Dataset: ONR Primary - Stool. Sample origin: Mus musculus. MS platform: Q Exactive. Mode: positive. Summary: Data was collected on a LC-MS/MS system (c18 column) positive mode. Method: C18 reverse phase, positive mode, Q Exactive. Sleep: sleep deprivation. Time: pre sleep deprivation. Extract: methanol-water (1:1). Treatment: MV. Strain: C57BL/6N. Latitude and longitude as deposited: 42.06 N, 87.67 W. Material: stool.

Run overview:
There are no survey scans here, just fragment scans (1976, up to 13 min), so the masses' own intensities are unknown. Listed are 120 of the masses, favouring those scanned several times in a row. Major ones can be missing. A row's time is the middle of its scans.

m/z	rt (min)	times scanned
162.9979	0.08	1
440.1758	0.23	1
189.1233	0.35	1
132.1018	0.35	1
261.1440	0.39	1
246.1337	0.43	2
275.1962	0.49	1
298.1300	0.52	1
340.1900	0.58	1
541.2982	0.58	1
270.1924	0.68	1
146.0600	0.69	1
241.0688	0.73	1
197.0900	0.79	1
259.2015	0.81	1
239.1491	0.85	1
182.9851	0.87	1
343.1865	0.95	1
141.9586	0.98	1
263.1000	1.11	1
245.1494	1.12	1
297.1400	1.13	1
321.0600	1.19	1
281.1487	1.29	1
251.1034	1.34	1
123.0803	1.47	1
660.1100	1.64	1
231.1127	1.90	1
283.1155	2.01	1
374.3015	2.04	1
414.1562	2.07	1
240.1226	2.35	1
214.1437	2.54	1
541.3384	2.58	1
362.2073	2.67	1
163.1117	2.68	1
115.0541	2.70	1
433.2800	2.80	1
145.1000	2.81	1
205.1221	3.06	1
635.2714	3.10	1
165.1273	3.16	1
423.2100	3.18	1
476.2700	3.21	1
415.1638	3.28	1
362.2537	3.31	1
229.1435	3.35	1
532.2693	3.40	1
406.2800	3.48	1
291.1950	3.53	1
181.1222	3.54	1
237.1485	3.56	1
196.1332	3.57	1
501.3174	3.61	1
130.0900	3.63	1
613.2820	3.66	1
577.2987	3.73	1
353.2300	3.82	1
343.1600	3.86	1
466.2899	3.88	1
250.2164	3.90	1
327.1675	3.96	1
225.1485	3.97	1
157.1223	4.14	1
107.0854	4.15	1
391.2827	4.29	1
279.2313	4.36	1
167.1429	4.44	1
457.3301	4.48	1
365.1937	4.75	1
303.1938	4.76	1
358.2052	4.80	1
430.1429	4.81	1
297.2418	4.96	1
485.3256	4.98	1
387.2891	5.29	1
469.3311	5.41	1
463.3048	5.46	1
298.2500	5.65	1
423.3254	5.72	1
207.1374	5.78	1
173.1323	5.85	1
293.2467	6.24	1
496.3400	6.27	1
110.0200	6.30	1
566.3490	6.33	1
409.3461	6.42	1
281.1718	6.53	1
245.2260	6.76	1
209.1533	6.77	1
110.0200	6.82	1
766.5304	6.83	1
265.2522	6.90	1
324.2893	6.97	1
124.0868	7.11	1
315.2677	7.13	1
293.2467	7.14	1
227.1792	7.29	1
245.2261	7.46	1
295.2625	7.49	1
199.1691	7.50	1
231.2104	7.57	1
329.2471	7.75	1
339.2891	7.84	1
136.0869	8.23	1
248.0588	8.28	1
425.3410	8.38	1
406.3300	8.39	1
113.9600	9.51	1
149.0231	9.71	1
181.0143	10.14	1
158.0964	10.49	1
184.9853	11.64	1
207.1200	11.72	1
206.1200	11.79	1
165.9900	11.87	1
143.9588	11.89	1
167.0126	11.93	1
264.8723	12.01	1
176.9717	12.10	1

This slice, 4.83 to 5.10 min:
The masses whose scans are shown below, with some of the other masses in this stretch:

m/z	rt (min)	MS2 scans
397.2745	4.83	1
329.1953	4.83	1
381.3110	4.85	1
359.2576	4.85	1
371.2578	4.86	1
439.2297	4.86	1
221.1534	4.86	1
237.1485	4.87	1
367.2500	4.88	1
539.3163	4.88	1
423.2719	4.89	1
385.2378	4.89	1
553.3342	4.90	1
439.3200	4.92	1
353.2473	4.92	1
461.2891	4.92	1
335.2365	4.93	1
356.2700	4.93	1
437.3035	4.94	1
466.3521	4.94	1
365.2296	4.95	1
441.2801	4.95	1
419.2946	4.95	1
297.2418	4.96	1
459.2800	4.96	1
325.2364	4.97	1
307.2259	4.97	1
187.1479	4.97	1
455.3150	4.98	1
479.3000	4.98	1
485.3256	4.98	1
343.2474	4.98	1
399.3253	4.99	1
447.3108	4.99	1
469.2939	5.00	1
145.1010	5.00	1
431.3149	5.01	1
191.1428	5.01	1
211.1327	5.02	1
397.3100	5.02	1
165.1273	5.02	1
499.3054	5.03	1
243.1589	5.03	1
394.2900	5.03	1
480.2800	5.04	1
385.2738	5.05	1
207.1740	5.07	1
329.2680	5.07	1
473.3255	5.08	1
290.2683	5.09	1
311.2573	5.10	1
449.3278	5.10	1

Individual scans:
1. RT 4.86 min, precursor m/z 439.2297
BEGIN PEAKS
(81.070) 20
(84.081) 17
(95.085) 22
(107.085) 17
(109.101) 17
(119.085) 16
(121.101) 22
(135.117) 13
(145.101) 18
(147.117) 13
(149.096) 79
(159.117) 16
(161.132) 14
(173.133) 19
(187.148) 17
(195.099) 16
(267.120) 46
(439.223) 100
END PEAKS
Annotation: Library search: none. Formula: undetermined. By mass alone: 173.133 C13H17+, 161.132 C12H17+, 159.117 C12H15+, 149.096 C10H13O+, 147.117 C11H15+, 145.101 C11H13+, 135.117 C10H15+, 121.101 C9H13+, 119.085 C9H11+, 109.101 C8H13+, 107.085 C8H11+, 95.085 C7H11+, 84.081 C5H10N+, 81.070 C6H9+.

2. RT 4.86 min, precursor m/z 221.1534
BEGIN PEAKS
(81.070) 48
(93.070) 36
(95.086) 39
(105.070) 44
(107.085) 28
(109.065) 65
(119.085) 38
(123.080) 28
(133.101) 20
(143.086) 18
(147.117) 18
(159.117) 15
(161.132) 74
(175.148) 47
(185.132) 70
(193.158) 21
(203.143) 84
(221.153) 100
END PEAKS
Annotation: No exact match. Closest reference: Valerenic acid, CC(=CC1CCC(C)C2CCC(C)=C12)C(=O)O ([M+H]+ 235.1693), shifted by -14.0157 (-CH2). That gives C14H20O2 ([M+H]+). Reads as one CH2 fewer (demethylated form or lower homolog). Treat the relationship as a lead only.
Peak formulas, by exact mass:
- 221.153 precursor
- 203.143 C14H19O+ loss of H2O
- 185.132 C14H17+ loss of 2 H2O
- 175.148 C13H19+ loss of CH2O2
- 161.132 C12H17+ loss of C2H4O2
- 159.117 C12H15+ loss of C2H6O2
- 147.117 C11H15+ loss of C3H6O2
- 143.086 C11H11+
- 133.101 C10H13+ loss of C4H8O2
- 123.080 C8H11O+ loss of C6H10O
- 119.085 C9H11+
- 109.065 C7H9O+
- 107.085 C8H11+
- 105.070 C8H9+
- 95.086 C7H11+
- 93.070 C7H9+
- 81.070 C6H9+

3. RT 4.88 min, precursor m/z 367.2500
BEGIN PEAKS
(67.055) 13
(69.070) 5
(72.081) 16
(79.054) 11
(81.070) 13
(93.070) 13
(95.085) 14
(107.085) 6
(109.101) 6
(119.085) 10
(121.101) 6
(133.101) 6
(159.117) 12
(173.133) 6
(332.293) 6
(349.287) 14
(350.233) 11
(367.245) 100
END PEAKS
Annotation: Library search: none. Formula: undetermined. By mass alone: 173.133 C13H17+, 159.117 C12H15+, 133.101 C10H13+, 121.101 C9H13+, 119.085 C9H11+, 109.101 C8H13+, 107.085 C8H11+, 95.085 C7H11+, 93.070 C7H9+, 81.070 C6H9+, 79.054 C6H7+, 72.081 C4H10N+, 69.070 C5H9+, 67.055 C5H7+.

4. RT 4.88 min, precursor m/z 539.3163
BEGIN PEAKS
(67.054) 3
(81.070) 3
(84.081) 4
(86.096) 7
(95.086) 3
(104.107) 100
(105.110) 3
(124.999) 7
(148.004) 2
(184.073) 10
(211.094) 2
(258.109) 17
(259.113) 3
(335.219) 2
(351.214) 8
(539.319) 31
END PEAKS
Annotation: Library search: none. Formula: undetermined. By mass alone: 104.107 C5H14NO+, 86.096 C5H12N+.

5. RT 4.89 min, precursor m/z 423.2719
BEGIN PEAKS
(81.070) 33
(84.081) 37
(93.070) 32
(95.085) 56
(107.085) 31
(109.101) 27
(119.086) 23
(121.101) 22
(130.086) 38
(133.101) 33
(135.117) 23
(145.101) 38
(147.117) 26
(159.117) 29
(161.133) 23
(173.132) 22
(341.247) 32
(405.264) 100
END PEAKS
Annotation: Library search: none. Formula: undetermined. By mass alone: 173.132 C13H17+, 161.133 C12H17+, 159.117 C12H15+, 147.117 C11H15+, 145.101 C11H13+, 135.117 C10H15+, 133.101 C10H13+, 130.086 C6H12NO2+, 121.101 C9H13+, 119.086 C9H11+, 109.101 C8H13+, 107.085 C8H11+, 95.085 C7H11+, 93.070 C7H9+, 84.081 C5H10N+, 81.070 C6H9+.

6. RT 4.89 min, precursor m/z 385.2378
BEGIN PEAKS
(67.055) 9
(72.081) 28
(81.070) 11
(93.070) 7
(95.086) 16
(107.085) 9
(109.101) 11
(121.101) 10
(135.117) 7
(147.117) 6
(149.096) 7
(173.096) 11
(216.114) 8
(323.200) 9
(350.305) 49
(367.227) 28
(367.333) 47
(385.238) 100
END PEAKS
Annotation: Composition C24H33O4+; not identified further. (p = 0.97). Likely class: Steroids and steroid derivatives. This scan alone may not settle the call.
Peak formulas, by exact mass:
- 385.238 precursor
- 367.227 C24H31O3+ loss of H2O
- 323.200 C22H27O2+ loss of C2H6O2
- 216.114 C14H16O2+•
- 173.096 C12H13O+
- 149.096 C10H13O+
- 147.117 C11H15+
- 135.117 C10H15+
- 121.101 C9H13+
- 109.101 C8H13+
- 107.085 C8H11+
- 95.086 C7H11+
- 93.070 C7H9+
- 81.070 C6H9+
- 67.055 C5H7+
Chance of each structure:
- 0.29 Dehydrocholic acid, CC(CCC(=O)O)C1CCC2C3C(=O)CC4CC(=O)CCC4(C)C3CC(=O)C12C as [M+H-H2O]+
- 0.04 CC(CCC(=O)O)C1CCC2C3C=CC4=CC(=O)C5OC5C4(C)C3CCC12C as [M+H]+
- 0.67 not listed

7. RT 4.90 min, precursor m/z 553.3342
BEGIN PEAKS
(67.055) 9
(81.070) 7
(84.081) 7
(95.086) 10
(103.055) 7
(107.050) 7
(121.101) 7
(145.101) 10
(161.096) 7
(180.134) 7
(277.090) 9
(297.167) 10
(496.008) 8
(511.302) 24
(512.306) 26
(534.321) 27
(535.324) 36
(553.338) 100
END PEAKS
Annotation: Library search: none. Formula: undetermined. Precursor loses H2O to 535.324. By mass alone: 145.101 C11H13+, 121.101 C9H13+, 107.050 C7H7O+, 103.055 C8H7+, 95.086 C7H11+, 84.081 C5H10N+, 81.070 C6H9+, 67.055 C5H7+.

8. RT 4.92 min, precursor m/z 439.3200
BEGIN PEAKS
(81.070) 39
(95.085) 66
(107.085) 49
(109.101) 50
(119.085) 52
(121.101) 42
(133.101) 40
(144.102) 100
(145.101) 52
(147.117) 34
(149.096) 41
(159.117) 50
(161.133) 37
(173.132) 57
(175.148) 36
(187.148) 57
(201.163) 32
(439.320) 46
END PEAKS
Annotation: Composition C29H43O3+; not identified further. (p = 1.00).
Peak formulas, by exact mass:
- 439.320 precursor
- 201.163 C15H21+
- 187.148 C14H19+
- 175.148 C13H19+
- 173.132 C13H17+
- 161.133 C12H17+
- 159.117 C12H15+
- 149.096 C10H13O+
- 147.117 C11H15+
- 145.101 C11H13+
- 133.101 C10H13+
- 121.101 C9H13+
- 119.085 C9H11+
- 109.101 C8H13+
- 107.085 C8H11+
- 95.085 C7H11+
- 81.070 C6H9+

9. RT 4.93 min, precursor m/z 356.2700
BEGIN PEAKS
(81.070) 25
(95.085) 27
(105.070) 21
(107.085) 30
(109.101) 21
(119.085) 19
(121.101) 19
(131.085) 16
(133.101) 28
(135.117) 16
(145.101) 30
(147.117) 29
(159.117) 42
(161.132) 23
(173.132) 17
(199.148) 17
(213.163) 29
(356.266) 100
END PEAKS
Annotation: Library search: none. Ranked ion formulas (unconfirmed): C22H34N3O+, score 0.75. Top candidate: [M+H]+ of C22H33N3O. Assuming C22H34N3O+: assigned product ions: 213.163 C16H21+, 199.148 C15H19+, 173.132 C13H17+, 161.132 C12H17+, 159.117 C12H15+, 147.117 C11H15+, 145.101 C11H13+, 135.117 C10H15+, 133.101 C10H13+, 131.085 C10H11+, 121.101 C9H13+, 119.085 C9H11+, 109.101 C8H13+, 107.085 C8H11+, 105.070 C8H9+, 95.085 C7H11+, 81.070 C6H9+.

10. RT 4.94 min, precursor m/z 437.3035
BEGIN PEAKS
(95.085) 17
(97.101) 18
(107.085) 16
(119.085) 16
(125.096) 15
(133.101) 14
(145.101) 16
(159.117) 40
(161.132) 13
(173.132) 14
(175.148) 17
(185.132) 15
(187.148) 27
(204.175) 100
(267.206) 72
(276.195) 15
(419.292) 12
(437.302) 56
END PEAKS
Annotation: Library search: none. Formula: undetermined. By mass alone: 173.132 C13H17+, 161.132 C12H17+, 159.117 C12H15+, 145.101 C11H13+, 133.101 C10H13+, 125.096 C8H13O+, 119.085 C9H11+, 107.085 C8H11+, 97.101 C7H13+, 95.085 C7H11+.

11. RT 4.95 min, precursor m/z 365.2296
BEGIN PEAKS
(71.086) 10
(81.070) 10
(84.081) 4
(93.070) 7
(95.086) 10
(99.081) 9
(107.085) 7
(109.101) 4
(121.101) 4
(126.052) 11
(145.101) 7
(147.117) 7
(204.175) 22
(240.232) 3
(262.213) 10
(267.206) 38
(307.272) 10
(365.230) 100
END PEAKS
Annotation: Composition C19H34NaO5+; not identified further. This ion alone may not settle the call.

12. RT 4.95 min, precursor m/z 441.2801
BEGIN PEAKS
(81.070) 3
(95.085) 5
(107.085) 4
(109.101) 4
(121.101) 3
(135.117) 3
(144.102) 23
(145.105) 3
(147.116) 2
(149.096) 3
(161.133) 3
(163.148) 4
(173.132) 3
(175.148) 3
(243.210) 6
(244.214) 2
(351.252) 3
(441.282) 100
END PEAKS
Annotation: A weak lead: LPC 12:0, C20H42NO7P, [M+H]+. What was isolated is the M+1 isotope of that ion. (p = 0.53)

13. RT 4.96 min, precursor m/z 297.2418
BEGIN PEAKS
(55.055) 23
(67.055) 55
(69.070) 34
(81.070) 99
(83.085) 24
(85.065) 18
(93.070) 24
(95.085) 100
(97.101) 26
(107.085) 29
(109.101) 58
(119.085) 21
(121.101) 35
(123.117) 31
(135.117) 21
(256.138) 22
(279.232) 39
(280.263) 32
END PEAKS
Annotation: A weak lead: FA 18:1;O2, C18H34O4, [M+H-H2O]+. (p = 0.55).
Peak formulas, by exact mass:
- 279.232 C18H31O2+ loss of H2O
- 135.117 C10H15+
- 123.117 C9H15+
- 121.101 C9H13+
- 119.085 C9H11+
- 109.101 C8H13+
- 107.085 C8H11+
- 97.101 C7H13+
- 95.085 C7H11+
- 93.070 C7H9+
- 85.065 C5H9O+
- 83.085 C6H11+
- 81.070 C6H9+
- 69.070 C5H9+
- 67.055 C5H7+
- 55.055 C4H7+

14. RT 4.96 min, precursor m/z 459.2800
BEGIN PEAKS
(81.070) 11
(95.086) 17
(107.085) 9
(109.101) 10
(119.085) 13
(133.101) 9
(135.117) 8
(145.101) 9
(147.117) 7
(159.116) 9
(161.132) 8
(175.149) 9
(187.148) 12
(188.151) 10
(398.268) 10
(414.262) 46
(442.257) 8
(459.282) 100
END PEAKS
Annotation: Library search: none. Formula: undetermined. By mass alone: 161.132 C12H17+, 147.117 C11H15+, 145.101 C11H13+, 135.117 C10H15+, 133.101 C10H13+, 119.085 C9H11+, 109.101 C8H13+, 107.085 C8H11+, 95.086 C7H11+, 81.070 C6H9+.

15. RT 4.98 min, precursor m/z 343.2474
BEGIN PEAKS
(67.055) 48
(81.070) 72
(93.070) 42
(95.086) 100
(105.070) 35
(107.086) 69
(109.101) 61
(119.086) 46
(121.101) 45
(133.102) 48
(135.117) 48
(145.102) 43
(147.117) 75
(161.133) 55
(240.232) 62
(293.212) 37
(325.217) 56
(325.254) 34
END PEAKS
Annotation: Composition C19H35O5+; not identified further. (p = 0.93).
Peak formulas, by exact mass:
- 293.212 C18H29O3+
- 161.133 C12H17+
- 147.117 C11H15+
- 145.102 C11H13+
- 135.117 C10H15+
- 133.102 C10H13+
- 121.101 C9H13+
- 119.086 C9H11+
- 109.101 C8H13+
- 107.086 C8H11+
- 105.070 C8H9+
- 95.086 C7H11+
- 93.070 C7H9+
- 81.070 C6H9+
- 67.055 C5H7+

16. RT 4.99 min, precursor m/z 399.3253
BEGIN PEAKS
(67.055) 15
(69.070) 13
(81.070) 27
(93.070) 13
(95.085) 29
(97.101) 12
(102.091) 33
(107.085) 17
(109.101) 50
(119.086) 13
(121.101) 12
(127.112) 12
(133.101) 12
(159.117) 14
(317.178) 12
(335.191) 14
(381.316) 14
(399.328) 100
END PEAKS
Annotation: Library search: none. Formula: undetermined. Precursor loses H2O to 381.316. By mass alone: 159.117 C12H15+, 133.101 C10H13+, 127.112 C8H15O+, 121.101 C9H13+, 119.086 C9H11+, 109.101 C8H13+, 107.085 C8H11+, 102.091 C5H12NO+, 97.101 C7H13+, 95.085 C7H11+, 93.070 C7H9+, 81.070 C6H9+, 69.070 C5H9+, 67.055 C5H7+.

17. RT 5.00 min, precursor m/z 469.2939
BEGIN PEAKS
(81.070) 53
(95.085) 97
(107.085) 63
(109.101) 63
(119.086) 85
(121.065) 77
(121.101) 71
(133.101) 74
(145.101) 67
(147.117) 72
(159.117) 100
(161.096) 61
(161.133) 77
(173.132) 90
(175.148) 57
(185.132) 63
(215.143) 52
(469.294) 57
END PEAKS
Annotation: Composition C29H41O5+; not identified further. This ion alone may not settle the call. (p = 0.92).
Peak formulas, by exact mass:
- 469.294 precursor
- 215.143 C15H19O+
- 185.132 C14H17+
- 175.148 C13H19+
- 173.132 C13H17+
- 161.133 C12H17+
- 161.096 C11H13O+
- 159.117 C12H15+
- 147.117 C11H15+
- 145.101 C11H13+
- 133.101 C10H13+
- 121.101 C9H13+
- 121.065 C8H9O+
- 119.086 C9H11+
- 109.101 C8H13+
- 107.085 C8H11+
- 95.085 C7H11+
- 81.070 C6H9+

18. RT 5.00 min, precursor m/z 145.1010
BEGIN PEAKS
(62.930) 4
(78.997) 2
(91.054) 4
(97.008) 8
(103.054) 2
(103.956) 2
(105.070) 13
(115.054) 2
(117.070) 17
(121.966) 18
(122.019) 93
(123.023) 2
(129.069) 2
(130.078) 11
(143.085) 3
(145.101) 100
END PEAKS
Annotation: Composition C11H13+; not identified further.

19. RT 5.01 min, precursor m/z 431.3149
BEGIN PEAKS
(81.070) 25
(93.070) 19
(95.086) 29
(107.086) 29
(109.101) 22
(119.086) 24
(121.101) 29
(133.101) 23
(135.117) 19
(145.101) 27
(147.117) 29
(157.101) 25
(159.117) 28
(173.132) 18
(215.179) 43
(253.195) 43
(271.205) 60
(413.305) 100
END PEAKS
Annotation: Level 3: related to the [M+H-H2O]+ ion of diosgenin, CC1CCC2(OC1)OC1CC3C4CC=C5CC(O)CCC5(C)C4CCC3(C)C1C2C, with +H2O2 (+34.0055 Da). That gives C27H43O4+. The scaffold is a hypothesis.
Peak formulas, by exact mass:
- 413.305 C27H41O3+ loss of H2O
- 271.205 C19H27O+
- 253.195 C19H25+
- 215.179 C16H23+
- 173.132 C13H17+
- 159.117 C12H15+
- 157.101 C12H13+
- 147.117 C11H15+
- 145.101 C11H13+
- 135.117 C10H15+
- 133.101 C10H13+
- 121.101 C9H13+
- 119.086 C9H11+
- 109.101 C8H13+
- 107.086 C8H11+
- 95.086 C7H11+
- 93.070 C7H9+
- 81.070 C6H9+

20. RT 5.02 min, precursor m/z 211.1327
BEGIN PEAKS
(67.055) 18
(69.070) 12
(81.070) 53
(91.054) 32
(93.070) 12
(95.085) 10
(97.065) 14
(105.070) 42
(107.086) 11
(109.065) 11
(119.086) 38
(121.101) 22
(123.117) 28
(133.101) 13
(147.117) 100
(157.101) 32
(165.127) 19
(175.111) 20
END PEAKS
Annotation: A weak lead: FA 12:2;O2, C12H20O4, [M+H-H2O]+. (p = 0.51).
Peak formulas, by exact mass:
- 175.111 C12H15O+ loss of 2 H2O
- 165.127 C11H17O+ loss of CH2O2
- 157.101 C12H13+ loss of 3 H2O
- 147.117 C11H15+ loss of CH2O2 + H2O
- 133.101 C10H13+ loss of C2H6O3
- 123.117 C9H15+ loss of C3H4O3
- 121.101 C9H13+ loss of C3H6O3
- 119.086 C9H11+ loss of C3H8O3
- 109.065 C7H9O+
- 107.086 C8H11+
- 105.070 C8H9+
- 97.065 C6H9O+
- 95.085 C7H11+
- 93.070 C7H9+
- 91.054 C7H7+
- 81.070 C6H9+
- 69.070 C5H9+
- 67.055 C5H7+

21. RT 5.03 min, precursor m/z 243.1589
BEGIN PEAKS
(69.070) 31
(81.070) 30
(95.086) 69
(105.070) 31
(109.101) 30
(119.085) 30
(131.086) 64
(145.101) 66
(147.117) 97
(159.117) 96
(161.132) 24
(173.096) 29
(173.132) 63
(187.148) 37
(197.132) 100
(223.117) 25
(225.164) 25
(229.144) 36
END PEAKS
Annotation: Composition C13H23O4+; not identified further. (p = 0.93).
Peak formulas, by exact mass:
- 229.144 C12H21O4+ loss of CH2
- 173.096 C12H13O+
- 161.132 C12H17+
- 159.117 C12H15+
- 147.117 C11H15+
- 145.101 C11H13+
- 131.086 C10H11+
- 119.085 C9H11+
- 109.101 C8H13+
- 105.070 C8H9+
- 95.086 C7H11+
- 81.070 C6H9+
- 69.070 C5H9+

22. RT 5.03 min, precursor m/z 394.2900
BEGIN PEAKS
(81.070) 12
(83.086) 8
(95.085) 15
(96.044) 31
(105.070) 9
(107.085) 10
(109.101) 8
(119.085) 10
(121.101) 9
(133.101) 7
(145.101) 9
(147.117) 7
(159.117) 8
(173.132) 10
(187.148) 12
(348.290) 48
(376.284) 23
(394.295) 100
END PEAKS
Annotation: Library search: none. Formula: undetermined. By mass alone: 173.132 C13H17+, 159.117 C12H15+, 147.117 C11H15+, 145.101 C11H13+, 133.101 C10H13+, 121.101 C9H13+, 119.085 C9H11+, 109.101 C8H13+, 107.085 C8H11+, 105.070 C8H9+, 96.044 C5H6NO+, 95.085 C7H11+, 83.086 C6H11+, 81.070 C6H9+.

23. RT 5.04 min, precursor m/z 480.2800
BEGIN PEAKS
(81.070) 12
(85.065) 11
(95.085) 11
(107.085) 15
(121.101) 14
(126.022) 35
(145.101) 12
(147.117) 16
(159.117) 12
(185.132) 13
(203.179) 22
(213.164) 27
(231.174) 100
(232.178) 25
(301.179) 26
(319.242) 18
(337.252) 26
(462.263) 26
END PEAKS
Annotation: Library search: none. Formula: undetermined. By mass alone: 159.117 C12H15+, 147.117 C11H15+, 145.101 C11H13+, 121.101 C9H13+, 107.085 C8H11+, 95.085 C7H11+, 85.065 C5H9O+, 81.070 C6H9+.

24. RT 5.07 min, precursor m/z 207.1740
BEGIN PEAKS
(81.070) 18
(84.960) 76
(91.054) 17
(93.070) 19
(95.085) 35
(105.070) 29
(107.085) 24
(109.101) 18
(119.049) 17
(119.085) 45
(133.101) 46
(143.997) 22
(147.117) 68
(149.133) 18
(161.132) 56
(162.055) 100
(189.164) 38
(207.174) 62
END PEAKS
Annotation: Composition C14H23O+; not identified further. (p = 0.99).
Peak formulas, by exact mass:
- 207.174 precursor
- 189.164 C14H21+ loss of H2O
- 161.132 C12H17+ loss of C2H6O
- 149.133 C11H17+ loss of C3H6O
- 147.117 C11H15+ loss of C3H8O
- 133.101 C10H13+ loss of C4H10O
- 119.085 C9H11+ loss of C5H12O
- 109.101 C8H13+ loss of C6H10O
- 107.085 C8H11+
- 105.070 C8H9+
- 95.085 C7H11+
- 93.070 C7H9+
- 91.054 C7H7+
- 81.070 C6H9+

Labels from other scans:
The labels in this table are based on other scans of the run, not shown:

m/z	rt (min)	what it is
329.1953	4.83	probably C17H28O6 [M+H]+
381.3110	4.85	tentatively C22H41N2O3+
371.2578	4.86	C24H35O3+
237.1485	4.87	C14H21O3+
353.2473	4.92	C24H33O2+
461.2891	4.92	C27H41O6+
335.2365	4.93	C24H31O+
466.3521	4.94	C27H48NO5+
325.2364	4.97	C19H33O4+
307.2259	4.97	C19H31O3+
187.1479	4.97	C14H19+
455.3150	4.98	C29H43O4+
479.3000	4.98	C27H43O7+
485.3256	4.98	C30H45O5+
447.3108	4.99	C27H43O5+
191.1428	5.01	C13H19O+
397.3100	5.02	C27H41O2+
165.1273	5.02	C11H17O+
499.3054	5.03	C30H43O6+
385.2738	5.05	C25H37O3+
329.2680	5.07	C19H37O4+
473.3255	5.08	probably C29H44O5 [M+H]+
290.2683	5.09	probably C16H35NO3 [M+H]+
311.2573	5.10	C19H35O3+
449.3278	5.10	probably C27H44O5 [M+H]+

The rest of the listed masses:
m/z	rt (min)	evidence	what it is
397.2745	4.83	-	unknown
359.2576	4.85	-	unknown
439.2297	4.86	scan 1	unknown
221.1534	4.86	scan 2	probably C14H20O2 [M+H]+
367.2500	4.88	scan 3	unknown
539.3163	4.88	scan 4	unknown
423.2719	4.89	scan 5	unknown
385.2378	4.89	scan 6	probably C24H33O4+
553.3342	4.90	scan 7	unknown
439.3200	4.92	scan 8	C29H43O3+
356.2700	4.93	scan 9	unknown
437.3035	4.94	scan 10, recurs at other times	unknown (perhaps background, or a peak's tail)
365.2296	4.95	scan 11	probably C19H34NaO5+
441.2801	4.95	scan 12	perhaps an isotope peak of C20H43NO7P+
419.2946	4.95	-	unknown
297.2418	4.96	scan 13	tentatively FA 18:1;O2, C18H34O4 [M+H-H2O]+
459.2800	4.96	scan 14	unknown
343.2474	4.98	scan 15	C19H35O5+
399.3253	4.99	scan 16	unknown
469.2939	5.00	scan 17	probably C29H41O5+
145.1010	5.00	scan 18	probably C11H13+
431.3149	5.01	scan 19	C27H43O4+
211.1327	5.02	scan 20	tentatively FA 12:2;O2, C12H20O4 [M+H-H2O]+
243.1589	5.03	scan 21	C13H23O4+
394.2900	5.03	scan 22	unknown
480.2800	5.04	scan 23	unknown
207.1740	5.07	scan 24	C14H23O+